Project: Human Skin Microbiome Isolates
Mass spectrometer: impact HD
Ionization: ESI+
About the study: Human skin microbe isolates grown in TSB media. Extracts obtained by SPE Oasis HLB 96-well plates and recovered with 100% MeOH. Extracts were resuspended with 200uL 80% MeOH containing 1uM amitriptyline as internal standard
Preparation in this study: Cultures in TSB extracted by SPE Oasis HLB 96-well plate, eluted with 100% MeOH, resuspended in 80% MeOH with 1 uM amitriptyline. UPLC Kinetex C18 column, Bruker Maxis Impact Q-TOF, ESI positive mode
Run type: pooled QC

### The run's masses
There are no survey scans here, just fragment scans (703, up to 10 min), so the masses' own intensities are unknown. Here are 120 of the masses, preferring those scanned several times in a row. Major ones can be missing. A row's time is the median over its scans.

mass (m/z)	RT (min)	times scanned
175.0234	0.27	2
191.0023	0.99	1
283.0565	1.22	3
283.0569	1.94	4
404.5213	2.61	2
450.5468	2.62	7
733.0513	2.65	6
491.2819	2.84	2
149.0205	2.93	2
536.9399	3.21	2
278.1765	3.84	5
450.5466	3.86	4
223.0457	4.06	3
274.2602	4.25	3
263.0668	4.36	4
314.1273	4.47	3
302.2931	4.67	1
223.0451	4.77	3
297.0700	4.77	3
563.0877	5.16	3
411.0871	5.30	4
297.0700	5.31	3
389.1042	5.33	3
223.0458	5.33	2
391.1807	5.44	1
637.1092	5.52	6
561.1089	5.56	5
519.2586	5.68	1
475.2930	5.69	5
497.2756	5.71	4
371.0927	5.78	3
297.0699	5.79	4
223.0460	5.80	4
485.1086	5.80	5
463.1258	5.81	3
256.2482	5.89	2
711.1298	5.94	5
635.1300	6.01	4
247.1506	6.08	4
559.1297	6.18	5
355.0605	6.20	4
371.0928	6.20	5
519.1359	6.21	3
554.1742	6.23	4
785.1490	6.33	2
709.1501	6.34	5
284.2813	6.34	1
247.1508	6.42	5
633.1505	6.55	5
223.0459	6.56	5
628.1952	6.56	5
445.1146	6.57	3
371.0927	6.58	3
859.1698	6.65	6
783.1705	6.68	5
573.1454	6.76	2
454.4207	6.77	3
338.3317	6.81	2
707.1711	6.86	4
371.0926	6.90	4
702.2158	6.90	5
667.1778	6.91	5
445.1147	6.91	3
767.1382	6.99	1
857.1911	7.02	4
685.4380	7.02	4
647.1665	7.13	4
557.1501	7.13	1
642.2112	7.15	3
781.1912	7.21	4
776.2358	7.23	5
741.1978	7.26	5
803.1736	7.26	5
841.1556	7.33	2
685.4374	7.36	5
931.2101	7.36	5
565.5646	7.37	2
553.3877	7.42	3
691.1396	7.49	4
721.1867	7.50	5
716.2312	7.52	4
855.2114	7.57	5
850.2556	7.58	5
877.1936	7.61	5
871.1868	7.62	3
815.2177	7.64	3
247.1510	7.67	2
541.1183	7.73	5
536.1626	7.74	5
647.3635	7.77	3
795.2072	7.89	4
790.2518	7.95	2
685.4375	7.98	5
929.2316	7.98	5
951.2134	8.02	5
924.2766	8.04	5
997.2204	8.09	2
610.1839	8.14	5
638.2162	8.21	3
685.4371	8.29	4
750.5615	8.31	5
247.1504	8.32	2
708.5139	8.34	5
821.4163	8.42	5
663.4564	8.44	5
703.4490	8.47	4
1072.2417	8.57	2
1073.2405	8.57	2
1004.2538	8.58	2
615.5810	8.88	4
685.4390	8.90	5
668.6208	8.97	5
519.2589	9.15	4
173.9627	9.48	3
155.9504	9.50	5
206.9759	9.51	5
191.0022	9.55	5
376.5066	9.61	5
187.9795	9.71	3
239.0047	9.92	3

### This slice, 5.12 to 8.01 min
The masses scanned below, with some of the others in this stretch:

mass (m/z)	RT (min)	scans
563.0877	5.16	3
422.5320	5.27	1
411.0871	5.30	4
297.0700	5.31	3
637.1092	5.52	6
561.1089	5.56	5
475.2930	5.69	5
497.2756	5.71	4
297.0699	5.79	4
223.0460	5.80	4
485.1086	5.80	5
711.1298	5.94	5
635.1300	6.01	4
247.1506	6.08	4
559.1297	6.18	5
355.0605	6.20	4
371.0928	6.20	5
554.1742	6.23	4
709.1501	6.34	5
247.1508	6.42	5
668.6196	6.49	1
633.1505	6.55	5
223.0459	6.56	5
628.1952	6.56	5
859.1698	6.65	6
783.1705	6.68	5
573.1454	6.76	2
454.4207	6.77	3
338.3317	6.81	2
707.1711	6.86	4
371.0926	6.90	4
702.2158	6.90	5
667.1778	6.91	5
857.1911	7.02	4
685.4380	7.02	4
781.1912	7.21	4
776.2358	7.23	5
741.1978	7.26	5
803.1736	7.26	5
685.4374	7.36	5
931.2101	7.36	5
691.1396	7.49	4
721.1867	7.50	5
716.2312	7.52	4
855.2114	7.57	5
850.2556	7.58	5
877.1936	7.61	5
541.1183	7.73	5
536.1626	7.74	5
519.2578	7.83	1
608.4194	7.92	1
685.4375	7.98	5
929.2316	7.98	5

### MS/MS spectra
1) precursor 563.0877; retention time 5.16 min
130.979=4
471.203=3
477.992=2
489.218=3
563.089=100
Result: Reads as inorganic or metal-containing ion. A better scan would help confirm this. Confidence 0.78.

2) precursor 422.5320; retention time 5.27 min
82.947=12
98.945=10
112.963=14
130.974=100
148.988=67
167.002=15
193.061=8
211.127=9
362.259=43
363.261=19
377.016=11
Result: Reads as inorganic or metal-containing ion. A better scan would help confirm this. Confidence 0.78.

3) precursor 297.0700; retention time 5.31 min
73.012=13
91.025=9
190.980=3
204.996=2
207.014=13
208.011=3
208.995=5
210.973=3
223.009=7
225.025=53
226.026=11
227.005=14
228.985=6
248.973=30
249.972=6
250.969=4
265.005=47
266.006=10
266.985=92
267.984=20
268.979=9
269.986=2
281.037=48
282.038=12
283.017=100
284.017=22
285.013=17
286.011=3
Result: Reads as metal adduct ion. Confidence 0.70.

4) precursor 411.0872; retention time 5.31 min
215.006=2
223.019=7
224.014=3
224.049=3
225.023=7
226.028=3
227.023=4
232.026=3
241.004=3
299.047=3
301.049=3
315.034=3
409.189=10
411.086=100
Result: Reads as inorganic or metal-containing ion. A better scan would help confirm this. Confidence 0.78.

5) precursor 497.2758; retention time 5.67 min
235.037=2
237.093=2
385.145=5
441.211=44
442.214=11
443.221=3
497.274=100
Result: Tentative composition C26H34N8NaO+. A better scan would help confirm this.

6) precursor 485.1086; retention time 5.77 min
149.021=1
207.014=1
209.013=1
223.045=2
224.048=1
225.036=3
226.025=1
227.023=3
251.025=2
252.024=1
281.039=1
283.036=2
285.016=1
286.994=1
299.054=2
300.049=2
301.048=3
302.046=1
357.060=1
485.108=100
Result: Reads as siloxane background ion. A better scan would help confirm this. Confidence 0.93.

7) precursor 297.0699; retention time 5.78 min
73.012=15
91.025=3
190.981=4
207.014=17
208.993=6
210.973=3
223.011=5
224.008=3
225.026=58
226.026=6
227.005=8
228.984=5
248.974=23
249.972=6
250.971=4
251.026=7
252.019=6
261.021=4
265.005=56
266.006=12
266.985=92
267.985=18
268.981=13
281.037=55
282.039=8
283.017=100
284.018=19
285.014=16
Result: Reads as metal adduct ion. Confidence 0.70.

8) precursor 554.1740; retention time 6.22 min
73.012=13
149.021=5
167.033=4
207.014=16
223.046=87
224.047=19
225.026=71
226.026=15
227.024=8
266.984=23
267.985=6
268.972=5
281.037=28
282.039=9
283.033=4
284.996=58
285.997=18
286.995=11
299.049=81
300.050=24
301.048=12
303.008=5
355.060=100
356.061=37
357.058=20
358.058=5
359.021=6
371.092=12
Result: Tentative composition C26H29ClN7O3S+. Another ion of the same compound would help confirm this. Confidence 0.66.

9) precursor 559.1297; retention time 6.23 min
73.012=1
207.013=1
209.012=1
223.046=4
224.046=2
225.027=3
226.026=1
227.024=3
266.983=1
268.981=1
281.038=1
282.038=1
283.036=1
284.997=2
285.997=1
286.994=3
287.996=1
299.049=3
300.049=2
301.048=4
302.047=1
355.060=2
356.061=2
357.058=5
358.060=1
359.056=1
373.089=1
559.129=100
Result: Tentative composition C26H25ClN6NaO3S+. A better scan would help confirm this. Confidence 0.69.
Candidates for C26H25ClN6O3S [M+Na]+, with the chance of each:
- N#CCCN(C1CCCC1)S(=O)(=O)c1ccc(Nc2ncc3c(n2)-c2ccc(Cl)cc2NC(=O)C3)cc1 0.08
- [C-]#[N+]CCN(C1CCCC1)S(=O)(=O)c1ccc(Nc2ncc3c(n2)-c2ccc(Cl)cc2NC(=O)C3)cc1 0.03
- other 0.89

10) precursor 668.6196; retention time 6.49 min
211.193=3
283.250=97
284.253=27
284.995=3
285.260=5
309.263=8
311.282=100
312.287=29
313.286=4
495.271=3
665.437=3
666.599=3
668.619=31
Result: Tentative composition C41H82NO5+. A better scan would help confirm this. Confidence 0.75.

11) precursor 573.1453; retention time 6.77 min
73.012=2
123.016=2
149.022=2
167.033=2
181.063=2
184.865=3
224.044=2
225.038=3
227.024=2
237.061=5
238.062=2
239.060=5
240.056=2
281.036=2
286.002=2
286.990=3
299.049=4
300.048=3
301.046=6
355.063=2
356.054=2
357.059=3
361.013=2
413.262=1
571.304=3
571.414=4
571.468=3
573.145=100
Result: No confident formula. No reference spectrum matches.

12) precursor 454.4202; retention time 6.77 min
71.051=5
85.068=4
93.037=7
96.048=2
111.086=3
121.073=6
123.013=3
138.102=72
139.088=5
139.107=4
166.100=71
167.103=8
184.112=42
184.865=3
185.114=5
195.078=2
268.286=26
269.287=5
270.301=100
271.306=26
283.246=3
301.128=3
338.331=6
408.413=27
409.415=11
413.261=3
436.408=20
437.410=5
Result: Mass differences fit H2O to 436.408, CH2O2 to 408.413. No confident formula. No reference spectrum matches.

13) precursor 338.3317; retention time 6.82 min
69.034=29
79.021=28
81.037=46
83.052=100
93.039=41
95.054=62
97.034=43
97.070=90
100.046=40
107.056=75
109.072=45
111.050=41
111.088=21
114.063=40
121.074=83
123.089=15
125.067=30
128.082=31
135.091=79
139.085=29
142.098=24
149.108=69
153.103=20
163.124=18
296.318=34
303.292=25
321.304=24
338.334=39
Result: Mass differences fit NH3 to 321.304. No confident formula. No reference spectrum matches.

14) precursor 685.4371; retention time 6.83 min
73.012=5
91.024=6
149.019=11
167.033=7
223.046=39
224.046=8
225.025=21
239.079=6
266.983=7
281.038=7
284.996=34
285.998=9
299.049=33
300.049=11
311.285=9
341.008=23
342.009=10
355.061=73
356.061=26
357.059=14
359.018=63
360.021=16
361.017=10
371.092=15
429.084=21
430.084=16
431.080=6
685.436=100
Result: Tentative composition C42H63NaO4P+. Another ion of the same compound would help confirm this. Some main peaks are unassigned, so the spectrum may be mixed.

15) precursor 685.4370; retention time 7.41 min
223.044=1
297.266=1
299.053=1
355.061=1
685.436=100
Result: Tentative composition C37H67O7P2+. A better scan would help confirm this.

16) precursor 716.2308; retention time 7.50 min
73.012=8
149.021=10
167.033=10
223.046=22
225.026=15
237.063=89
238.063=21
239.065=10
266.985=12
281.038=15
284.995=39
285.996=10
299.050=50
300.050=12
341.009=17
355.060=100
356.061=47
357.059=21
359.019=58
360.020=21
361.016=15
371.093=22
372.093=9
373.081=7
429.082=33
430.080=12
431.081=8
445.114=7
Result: Formula candidates: C33H38N3O15+, score 0.24. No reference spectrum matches.

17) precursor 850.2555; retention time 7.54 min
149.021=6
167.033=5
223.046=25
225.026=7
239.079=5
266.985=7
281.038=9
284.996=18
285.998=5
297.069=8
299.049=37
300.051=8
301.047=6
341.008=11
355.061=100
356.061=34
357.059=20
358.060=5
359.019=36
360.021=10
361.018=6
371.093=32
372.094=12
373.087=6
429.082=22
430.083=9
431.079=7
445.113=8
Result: Tentative composition C42H44NO18+. Another ion of the same compound would help confirm this. Confidence 0.82.

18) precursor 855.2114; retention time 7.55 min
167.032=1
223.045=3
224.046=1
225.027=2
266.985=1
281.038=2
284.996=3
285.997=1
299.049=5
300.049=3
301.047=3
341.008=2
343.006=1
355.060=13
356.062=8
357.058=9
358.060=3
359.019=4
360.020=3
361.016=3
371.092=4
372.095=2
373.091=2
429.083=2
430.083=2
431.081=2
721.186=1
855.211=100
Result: Tentative composition C42H40NaO18+. A better scan would help confirm this. Confidence 0.83.

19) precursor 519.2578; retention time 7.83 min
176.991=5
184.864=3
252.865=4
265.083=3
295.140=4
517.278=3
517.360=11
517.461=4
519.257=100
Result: Tentative composition C27H34F3N4O3+. A better scan would help confirm this.

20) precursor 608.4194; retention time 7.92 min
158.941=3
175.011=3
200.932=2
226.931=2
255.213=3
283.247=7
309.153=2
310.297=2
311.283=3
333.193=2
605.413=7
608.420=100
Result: Tentative composition C31H64NO6P2+. A better scan would help confirm this.

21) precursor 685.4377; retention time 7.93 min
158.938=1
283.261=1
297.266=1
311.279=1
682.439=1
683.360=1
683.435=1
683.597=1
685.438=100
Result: The ion is C42H63NaO4P+. Another ion of the same compound would help confirm this.

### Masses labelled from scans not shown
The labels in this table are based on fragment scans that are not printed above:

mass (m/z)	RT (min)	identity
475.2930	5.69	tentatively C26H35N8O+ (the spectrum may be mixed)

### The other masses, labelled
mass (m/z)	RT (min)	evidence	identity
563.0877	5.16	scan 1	probably an inorganic or metal-containing ion
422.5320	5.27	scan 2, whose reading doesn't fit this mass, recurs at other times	no label (perhaps background, or a peak's tail)
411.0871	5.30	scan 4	probably an inorganic or metal-containing ion
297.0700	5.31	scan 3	probably a metal adduct ion
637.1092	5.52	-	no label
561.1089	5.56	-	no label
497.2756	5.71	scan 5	tentatively C26H34N8NaO+
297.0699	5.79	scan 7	probably a metal adduct ion
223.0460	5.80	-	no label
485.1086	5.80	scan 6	probably a siloxane background ion
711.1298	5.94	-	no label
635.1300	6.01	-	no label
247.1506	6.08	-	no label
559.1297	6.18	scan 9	tentatively C26H25ClN6NaO3S+
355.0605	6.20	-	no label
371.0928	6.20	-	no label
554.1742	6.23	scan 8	tentatively C26H29ClN7O3S+
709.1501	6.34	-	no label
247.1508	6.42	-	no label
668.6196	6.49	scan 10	tentatively C41H82NO5+
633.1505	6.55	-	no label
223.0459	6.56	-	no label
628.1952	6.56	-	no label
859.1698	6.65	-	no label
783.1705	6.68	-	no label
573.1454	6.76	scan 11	no label
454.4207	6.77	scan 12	no label
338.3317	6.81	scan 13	no label
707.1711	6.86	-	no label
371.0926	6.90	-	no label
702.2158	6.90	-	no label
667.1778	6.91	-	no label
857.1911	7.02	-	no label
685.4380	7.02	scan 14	tentatively C42H63NaO4P+ (the spectrum may be mixed)
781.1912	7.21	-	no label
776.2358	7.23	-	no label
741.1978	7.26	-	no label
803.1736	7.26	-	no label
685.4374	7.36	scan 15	tentatively C37H67O7P2+
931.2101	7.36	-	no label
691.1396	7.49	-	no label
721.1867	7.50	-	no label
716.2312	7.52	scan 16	no label
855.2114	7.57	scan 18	tentatively C42H40NaO18+
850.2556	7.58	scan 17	tentatively C42H44NO18+
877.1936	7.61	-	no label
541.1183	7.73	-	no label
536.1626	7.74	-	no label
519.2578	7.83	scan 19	tentatively C27H34F3N4O3+
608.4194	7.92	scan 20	tentatively C31H64NO6P2+
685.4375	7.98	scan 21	probably C42H63NaO4P+
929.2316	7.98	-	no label